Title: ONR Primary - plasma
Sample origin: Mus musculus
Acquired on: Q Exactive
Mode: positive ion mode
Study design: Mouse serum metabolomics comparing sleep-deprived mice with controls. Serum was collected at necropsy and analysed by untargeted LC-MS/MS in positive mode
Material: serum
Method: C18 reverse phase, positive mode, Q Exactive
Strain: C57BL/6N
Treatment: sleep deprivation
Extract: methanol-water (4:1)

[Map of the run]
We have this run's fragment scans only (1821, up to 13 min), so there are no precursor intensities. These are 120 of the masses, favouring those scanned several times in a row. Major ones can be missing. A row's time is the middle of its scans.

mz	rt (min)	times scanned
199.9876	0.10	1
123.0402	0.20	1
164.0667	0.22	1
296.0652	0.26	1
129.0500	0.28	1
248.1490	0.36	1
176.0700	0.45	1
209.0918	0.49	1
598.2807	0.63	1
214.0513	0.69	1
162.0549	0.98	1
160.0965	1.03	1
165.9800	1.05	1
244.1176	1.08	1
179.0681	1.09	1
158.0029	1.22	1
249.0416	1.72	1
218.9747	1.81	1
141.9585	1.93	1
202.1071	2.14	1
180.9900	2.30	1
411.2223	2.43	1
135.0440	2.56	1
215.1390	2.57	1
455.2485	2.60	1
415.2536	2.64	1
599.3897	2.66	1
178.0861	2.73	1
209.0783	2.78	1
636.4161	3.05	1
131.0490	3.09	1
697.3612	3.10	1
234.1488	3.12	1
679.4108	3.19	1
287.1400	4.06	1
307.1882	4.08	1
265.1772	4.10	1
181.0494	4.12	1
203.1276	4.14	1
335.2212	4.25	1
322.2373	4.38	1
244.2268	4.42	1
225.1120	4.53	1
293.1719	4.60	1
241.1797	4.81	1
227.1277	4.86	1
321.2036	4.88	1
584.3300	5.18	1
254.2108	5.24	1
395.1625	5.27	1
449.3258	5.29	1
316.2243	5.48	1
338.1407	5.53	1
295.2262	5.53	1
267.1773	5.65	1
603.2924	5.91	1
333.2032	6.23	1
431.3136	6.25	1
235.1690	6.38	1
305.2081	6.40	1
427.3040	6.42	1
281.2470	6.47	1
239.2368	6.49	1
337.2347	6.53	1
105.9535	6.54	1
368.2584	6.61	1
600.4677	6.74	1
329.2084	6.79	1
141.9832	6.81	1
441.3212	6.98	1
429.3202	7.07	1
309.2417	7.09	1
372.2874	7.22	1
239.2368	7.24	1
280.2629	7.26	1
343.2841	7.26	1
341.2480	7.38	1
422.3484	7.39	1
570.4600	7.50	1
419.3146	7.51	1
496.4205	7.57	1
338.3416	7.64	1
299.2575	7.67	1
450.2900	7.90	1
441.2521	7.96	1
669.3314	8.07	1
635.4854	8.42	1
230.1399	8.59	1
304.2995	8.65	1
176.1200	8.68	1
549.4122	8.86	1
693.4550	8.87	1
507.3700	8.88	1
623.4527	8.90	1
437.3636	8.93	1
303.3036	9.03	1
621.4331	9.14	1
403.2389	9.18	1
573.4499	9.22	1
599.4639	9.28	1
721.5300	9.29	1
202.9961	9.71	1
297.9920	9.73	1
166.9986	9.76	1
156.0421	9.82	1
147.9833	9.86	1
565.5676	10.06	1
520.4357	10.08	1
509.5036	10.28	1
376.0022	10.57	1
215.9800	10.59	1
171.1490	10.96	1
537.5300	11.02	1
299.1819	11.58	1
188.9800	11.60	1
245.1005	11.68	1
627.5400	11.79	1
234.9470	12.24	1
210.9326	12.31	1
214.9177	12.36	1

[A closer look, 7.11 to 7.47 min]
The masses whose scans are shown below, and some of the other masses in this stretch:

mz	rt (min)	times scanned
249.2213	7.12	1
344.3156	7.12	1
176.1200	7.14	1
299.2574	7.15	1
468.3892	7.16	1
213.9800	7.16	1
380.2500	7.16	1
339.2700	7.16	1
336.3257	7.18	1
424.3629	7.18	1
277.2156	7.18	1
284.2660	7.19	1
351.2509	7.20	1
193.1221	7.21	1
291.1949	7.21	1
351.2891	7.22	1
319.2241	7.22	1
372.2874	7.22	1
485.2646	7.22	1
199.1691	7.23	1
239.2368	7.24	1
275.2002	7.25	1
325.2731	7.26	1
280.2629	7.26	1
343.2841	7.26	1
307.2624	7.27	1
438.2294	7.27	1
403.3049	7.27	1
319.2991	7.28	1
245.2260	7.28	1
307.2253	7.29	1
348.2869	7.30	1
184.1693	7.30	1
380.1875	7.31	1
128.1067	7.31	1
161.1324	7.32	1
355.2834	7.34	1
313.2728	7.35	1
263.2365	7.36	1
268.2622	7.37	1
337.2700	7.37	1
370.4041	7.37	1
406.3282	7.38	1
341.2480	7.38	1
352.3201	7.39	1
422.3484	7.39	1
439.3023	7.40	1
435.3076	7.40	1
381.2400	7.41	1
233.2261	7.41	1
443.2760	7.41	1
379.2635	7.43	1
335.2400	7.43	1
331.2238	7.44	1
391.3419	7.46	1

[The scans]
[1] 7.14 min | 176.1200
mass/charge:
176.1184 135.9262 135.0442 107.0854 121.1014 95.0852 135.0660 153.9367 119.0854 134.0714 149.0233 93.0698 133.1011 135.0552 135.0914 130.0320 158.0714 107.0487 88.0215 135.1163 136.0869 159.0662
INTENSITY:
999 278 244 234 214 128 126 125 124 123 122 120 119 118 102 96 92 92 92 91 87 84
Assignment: Best ion formula, uncertain: C10H14N3+.

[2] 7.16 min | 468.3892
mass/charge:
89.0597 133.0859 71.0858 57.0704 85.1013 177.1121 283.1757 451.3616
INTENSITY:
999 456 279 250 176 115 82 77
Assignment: Tentatively Hexaethylene glycol monododecyl ether, CCCCCCCCCCCCOCCOCCOCCOCCOCCOCCO or a related isomer (C24H50O7, [M+NH4]+). Likely class: Organooxygen compounds.
Peak assignments: 57.0704 = C4H9+ | 71.0858 = C5H11+ | 85.1013 = C6H13+ | 283.1757 = C12H27O7+ | 451.3616 = C24H51O7+

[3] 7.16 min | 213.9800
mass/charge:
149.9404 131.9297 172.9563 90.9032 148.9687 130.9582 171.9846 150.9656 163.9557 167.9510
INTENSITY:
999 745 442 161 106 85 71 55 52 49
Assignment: Likely inorganic or metal-containing ion.

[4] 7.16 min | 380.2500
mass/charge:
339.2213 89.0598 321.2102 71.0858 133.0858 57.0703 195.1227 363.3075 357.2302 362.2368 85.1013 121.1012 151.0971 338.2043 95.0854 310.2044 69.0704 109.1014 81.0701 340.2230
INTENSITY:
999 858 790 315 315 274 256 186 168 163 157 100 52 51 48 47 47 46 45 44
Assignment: Small ions: 133.0858 C6H13O3+, 121.1012 C9H13+, 89.0598 C4H9O2+, 85.1013 C6H13+, 71.0858 C5H11+, 57.0703 C4H9+. Commonly read as 133.0858 (polyethylene glycol unit), 89.0598 (polyethylene glycol unit), though other structures fit.

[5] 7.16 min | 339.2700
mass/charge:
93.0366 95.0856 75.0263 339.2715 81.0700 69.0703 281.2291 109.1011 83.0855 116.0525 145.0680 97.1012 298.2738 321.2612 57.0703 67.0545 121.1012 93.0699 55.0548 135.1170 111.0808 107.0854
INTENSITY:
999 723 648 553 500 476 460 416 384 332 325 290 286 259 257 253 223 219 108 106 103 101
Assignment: Tentative formulas, best first: C21H39OS+ 0.76. Assuming C21H39OS+: assigned product ions: 321.2612 C21H37S+, 281.2291 C18H33S+, 145.0680 C7H13OS+, 135.1170 C10H15+, 121.1012 C9H13+, 111.0808 C7H11O+, 109.1011 C8H13+, 107.0854 C8H11+, 97.1012 C7H13+, 95.0856 C7H11+, 93.0699 C7H9+, 93.0366 C3H9OS+, 83.0855 C6H11+, 81.0700 C6H9+, 75.0263 C3H7S+, 69.0703 C5H9+, 67.0545 C5H7+, 57.0703 C4H9+, 55.0548 C4H7+.

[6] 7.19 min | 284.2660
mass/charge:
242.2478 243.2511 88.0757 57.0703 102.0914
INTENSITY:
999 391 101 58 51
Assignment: Small ions: 57.0703 C4H9+.

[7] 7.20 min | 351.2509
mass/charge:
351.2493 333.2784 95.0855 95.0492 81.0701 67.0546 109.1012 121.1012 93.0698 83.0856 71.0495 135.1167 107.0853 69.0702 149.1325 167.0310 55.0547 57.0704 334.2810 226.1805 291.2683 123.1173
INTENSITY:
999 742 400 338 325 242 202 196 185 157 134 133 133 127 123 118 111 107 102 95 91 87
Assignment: Best ion formula, uncertain: C19H36NaO4+. Another ion of the same compound would help confirm this.
Peak assignments: 55.0547 = C4H7+ | 57.0704 = C4H9+ | 67.0546 = C5H7+ | 69.0702 = C5H9+ | 71.0495 = C4H7O+ | 81.0701 = C6H9+ | 83.0856 = C6H11+ | 93.0698 = C7H9+ | 95.0492 = C6H7O+ | 95.0855 = C7H11+ | 107.0853 = C8H11+ | 109.1012 = C8H13+ | 121.1012 = C9H13+ | 123.1173 = C9H15+ | 135.1167 = C10H15+ | 149.1325 = C11H17+ | 167.0310 = C6H8NaO4+ | 351.2493 = precursor

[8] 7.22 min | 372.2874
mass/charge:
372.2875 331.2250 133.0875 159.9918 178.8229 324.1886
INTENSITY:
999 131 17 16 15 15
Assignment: Best ion formula, uncertain: C22H39NNaO2+. Another ion of the same compound would help confirm this.

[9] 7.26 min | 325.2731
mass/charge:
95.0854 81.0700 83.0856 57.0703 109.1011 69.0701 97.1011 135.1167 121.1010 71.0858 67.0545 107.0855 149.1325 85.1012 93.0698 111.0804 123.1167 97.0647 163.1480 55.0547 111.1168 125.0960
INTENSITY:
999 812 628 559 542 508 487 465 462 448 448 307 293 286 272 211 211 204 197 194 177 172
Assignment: Likely formula C20H38O4 ([M+H-H2O]+, ion C20H37O3+).
Peak assignments: 55.0547 = C4H7+ | 57.0703 = C4H9+ | 67.0545 = C5H7+ | 69.0701 = C5H9+ | 71.0858 = C5H11+ | 81.0700 = C6H9+ | 83.0856 = C6H11+ | 85.1012 = C6H13+ | 93.0698 = C7H9+ | 95.0854 = C7H11+ | 97.0647 = C6H9O+ | 97.1011 = C7H13+ | 107.0855 = C8H11+ | 109.1011 = C8H13+ | 111.0804 = C7H11O+ | 111.1168 = C8H15+ | 121.1010 = C9H13+ | 123.1167 = C9H15+ | 125.0960 = C8H13O+ | 135.1167 = C10H15+ | 149.1325 = C11H17+ | 163.1480 = C12H19+

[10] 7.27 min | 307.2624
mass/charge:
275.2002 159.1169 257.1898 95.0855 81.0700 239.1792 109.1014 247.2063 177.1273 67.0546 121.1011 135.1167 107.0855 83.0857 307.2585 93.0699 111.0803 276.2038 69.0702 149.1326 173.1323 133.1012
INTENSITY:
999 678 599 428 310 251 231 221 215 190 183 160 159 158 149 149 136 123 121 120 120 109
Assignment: Comes out with scan 9, and the two masses fit one molecule, C20H38O4, as [M+H-H2O]+ there and [M+H-2H2O]+ here. The ion is then C20H35O2+.
Peak assignments: 67.0546 = C5H7+ | 69.0702 = C5H9+ | 81.0700 = C6H9+ | 83.0857 = C6H11+ | 93.0699 = C7H9+ | 95.0855 = C7H11+ | 107.0855 = C8H11+ | 109.1014 = C8H13+ | 111.0803 = C7H11O+ | 121.1011 = C9H13+ | 133.1012 = C10H13+ | 135.1167 = C10H15+ | 149.1326 = C11H17+ | 159.1169 = C12H15+ | 177.1273 = C12H17O+ | 247.2063 = C17H27O+

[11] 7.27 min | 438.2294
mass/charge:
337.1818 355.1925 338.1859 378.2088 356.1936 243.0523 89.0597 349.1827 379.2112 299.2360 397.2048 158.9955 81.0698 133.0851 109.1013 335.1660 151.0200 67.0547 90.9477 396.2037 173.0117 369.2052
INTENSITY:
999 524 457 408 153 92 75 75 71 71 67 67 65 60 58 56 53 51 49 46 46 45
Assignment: Losses from the precursor: C2H4O2 to 378.2088. Small ions: 109.1013 C8H13+, 89.0597 C4H9O2+, 81.0698 C6H9+, 67.0547 C5H7+.

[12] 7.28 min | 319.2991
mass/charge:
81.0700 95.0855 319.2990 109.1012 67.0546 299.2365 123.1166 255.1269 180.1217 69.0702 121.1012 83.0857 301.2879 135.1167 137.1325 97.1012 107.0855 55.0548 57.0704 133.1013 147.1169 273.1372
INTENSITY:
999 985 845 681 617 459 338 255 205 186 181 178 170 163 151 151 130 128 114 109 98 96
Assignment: Likely formula C22H40O2 ([M+H-H2O]+, ion C22H39O+). Likely class: Fatty Acyls.
Peak assignments: 55.0548 = C4H7+ | 57.0704 = C4H9+ | 67.0546 = C5H7+ | 69.0702 = C5H9+ | 81.0700 = C6H9+ | 83.0857 = C6H11+ | 95.0855 = C7H11+ | 97.1012 = C7H13+ | 107.0855 = C8H11+ | 109.1012 = C8H13+ | 121.1012 = C9H13+ | 123.1166 = C9H15+ | 133.1013 = C10H13+ | 135.1167 = C10H15+ | 137.1325 = C10H17+ | 147.1169 = C11H15+ | 301.2879 = C22H37+ | 319.2990 = precursor

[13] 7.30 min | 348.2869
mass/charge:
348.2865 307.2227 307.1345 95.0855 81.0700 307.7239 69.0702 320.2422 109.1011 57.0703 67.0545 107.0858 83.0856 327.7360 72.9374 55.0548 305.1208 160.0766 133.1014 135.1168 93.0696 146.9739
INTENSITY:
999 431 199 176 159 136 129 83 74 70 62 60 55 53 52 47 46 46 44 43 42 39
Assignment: The ion is C20H39NNaO2+. Another ion of the same compound would help confirm this.

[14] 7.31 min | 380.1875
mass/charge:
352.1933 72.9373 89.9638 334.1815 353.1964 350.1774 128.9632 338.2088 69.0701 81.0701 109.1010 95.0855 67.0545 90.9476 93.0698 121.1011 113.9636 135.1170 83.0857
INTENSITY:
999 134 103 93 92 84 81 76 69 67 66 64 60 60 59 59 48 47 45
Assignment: Losses from the precursor: CO to 352.1933. Small ions: 121.1011 C9H13+, 109.1010 C8H13+, 95.0855 C7H11+, 93.0698 C7H9+, 81.0701 C6H9+, 69.0701 C5H9+, 67.0545 C5H7+.

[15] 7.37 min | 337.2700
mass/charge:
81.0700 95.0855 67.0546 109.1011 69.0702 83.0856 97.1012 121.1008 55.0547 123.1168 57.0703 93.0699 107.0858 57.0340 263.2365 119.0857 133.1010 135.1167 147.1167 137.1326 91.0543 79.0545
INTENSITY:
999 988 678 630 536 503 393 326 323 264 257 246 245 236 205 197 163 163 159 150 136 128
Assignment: Small ions: 137.1326 C10H17+, 135.1167 C10H15+, 133.1010 C10H13+, 123.1168 C9H15+, 121.1008 C9H13+, 119.0857 C9H11+, 109.1011 C8H13+, 107.0858 C8H11+, 97.1012 C7H13+, 95.0855 C7H11+, 93.0699 C7H9+, 91.0543 C7H7+, 83.0856 C6H11+, 81.0700 C6H9+, 79.0545 C6H7+, 69.0702 C5H9+, 67.0546 C5H7+, 57.0703 C4H9+, 57.0340 C3H5O+, 55.0547 C4H7+.

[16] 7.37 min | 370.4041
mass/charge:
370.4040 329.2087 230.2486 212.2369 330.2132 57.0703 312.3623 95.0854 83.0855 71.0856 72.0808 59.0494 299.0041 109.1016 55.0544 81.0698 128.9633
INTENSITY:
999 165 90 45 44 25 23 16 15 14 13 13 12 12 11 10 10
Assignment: Small ions: 109.1016 C8H13+, 95.0854 C7H11+, 83.0855 C6H11+, 81.0698 C6H9+, 72.0808 C4H10N+, 71.0856 C5H11+, 59.0494 C3H7O+, 57.0703 C4H9+, 55.0544 C4H7+.

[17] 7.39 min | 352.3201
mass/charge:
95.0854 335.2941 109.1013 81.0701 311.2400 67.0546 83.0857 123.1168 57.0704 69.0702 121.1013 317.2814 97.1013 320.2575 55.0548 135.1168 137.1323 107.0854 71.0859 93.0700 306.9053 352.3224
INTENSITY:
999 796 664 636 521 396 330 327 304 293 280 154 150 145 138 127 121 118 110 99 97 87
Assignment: Likely formula C22H38O2 ([M+NH4]+, ion C22H42NO2+). Likely class: Fatty Acyls.
Peak assignments: 55.0548 = C4H7+ | 57.0704 = C4H9+ | 67.0546 = C5H7+ | 69.0702 = C5H9+ | 71.0859 = C5H11+ | 81.0701 = C6H9+ | 83.0857 = C6H11+ | 93.0700 = C7H9+ | 95.0854 = C7H11+ | 97.1013 = C7H13+ | 107.0854 = C8H11+ | 109.1013 = C8H13+ | 121.1013 = C9H13+ | 123.1168 = C9H15+ | 135.1168 = C10H15+ | 137.1323 = C10H17+ | 335.2941 = C22H39O2+ | 352.3224 = precursor

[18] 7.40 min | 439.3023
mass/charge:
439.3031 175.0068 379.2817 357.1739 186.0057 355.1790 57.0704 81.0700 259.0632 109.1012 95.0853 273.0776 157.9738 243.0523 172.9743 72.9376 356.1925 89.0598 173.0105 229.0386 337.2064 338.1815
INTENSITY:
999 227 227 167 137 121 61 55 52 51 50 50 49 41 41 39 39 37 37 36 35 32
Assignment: Likely formula C23H44O6 ([M+Na]+, ion C23H44NaO6+).

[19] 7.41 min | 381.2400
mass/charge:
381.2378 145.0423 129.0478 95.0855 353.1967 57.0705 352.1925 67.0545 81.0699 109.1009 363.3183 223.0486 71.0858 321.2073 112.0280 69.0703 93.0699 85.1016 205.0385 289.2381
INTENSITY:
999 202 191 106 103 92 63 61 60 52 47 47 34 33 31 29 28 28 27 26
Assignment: Best ion formula, uncertain: C23H34NaO3+. Another ion of the same compound would help confirm this.

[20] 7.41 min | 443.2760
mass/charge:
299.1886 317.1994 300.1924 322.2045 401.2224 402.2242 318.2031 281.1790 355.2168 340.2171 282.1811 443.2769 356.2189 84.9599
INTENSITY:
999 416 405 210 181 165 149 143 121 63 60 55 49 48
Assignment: Best ion formula, uncertain: C22H44KO6+. Another ion of the same compound would help confirm this. Much of the strong signal is not assigned to this ion.

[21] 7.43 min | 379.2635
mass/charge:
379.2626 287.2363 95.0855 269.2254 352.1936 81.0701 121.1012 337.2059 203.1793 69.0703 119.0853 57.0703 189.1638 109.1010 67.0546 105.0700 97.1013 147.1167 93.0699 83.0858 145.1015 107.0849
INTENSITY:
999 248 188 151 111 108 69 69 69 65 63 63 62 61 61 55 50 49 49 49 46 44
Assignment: Tentative formulas, best first: C26H35O2+ 0.68. Assuming C26H35O2+: fragment formulas: 287.2363 C20H31O+, 269.2254 C20H29+, 203.1793 C15H23+, 189.1638 C14H21+, 147.1167 C11H15+, 145.1015 C11H13+, 121.1012 C9H13+, 119.0853 C9H11+, 109.1010 C8H13+, 107.0849 C8H11+, 105.0700 C8H9+, 97.1013 C7H13+, 95.0855 C7H11+, 93.0699 C7H9+, 83.0858 C6H11+, 81.0701 C6H9+, 69.0703 C5H9+, 67.0546 C5H7+, 57.0703 C4H9+.

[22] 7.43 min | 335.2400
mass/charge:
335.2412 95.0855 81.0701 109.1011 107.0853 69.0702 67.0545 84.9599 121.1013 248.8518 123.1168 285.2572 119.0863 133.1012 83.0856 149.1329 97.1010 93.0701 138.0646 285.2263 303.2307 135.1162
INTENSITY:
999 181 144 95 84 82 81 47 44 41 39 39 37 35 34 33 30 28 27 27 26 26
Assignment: Tentative formulas, best first: C21H35OS+ 0.71. Assuming C21H35OS+: peaks explained: 285.2572 C21H33+, 149.1329 C11H17+, 135.1162 C10H15+, 133.1012 C10H13+, 123.1168 C9H15+, 121.1013 C9H13+, 119.0863 C9H11+, 109.1011 C8H13+, 107.0853 C8H11+, 97.1010 C7H13+, 95.0855 C7H11+, 93.0701 C7H9+, 83.0856 C6H11+, 81.0701 C6H9+, 69.0702 C5H9+, 67.0545 C5H7+.

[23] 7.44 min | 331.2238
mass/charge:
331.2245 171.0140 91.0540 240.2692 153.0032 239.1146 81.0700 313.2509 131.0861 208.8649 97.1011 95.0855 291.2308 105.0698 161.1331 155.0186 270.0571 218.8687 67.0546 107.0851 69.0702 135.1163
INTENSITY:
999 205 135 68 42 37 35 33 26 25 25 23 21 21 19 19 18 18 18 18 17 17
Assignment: Best ion formula, uncertain: C19H32NaO3+. Another ion of the same compound would help confirm this.

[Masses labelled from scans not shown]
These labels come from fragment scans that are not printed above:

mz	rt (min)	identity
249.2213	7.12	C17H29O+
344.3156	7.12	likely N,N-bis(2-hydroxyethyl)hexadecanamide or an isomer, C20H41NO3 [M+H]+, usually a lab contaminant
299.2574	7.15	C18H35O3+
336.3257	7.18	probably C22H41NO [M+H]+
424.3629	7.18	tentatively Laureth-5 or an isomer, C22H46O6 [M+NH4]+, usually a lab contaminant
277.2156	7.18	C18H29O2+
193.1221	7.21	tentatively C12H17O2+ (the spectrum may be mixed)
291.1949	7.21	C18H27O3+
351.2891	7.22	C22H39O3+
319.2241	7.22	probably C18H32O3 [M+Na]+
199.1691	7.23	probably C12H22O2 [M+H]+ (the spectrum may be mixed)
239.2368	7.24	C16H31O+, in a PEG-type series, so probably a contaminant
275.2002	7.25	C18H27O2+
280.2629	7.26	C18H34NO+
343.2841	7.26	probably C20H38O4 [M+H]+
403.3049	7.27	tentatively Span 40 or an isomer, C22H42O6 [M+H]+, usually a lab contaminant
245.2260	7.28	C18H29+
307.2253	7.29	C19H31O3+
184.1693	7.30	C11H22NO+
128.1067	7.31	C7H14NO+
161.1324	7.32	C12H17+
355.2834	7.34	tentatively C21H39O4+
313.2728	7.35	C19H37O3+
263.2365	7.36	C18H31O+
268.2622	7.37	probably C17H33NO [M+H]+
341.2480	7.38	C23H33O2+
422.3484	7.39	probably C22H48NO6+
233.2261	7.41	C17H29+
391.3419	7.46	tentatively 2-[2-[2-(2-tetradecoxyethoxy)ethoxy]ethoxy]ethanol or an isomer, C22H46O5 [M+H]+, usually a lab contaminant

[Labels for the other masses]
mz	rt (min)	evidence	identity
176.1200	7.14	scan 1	tentatively C10H14N3+
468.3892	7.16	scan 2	tentatively Hexaethylene glycol monododecyl ether or an isomer, C24H50O7 [M+NH4]+, usually a lab contaminant
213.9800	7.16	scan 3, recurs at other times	probably an inorganic or metal-containing ion (perhaps background, or a peak's tail)
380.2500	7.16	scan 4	unassigned
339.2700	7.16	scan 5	unassigned
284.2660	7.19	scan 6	unassigned
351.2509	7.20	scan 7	tentatively C19H36NaO4+
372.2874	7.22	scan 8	tentatively C22H39NNaO2+
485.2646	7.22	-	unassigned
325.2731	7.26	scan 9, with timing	probably [M+H-H2O]+ of the molecule that gives 343.2841 (C20H38O4)
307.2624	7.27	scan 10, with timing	probably [M+H-2H2O]+ of the molecule that gives 343.2841 (C20H38O4)
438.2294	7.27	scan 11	unassigned
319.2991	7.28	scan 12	probably C22H40O2 [M+H-H2O]+
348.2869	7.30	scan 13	probably C20H39NNaO2+
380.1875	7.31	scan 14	unassigned
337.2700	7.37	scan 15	unassigned
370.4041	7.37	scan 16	unassigned
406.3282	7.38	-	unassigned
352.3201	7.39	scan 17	probably C22H38O2 [M+NH4]+
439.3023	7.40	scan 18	probably C23H44O6 [M+Na]+
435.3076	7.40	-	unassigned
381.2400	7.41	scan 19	tentatively C23H34NaO3+
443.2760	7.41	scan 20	tentatively C22H44KO6+ (the spectrum may be mixed)
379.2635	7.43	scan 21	unassigned
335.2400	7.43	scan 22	unassigned
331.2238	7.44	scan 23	tentatively C19H32NaO3+

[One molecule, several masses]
- At 7.26 min, 3 masses probably come from one molecule, C20H38O4: 343.2841 [M+H]+, 325.2731 [M+H-H2O]+ and 307.2624 [M+H-2H2O]+.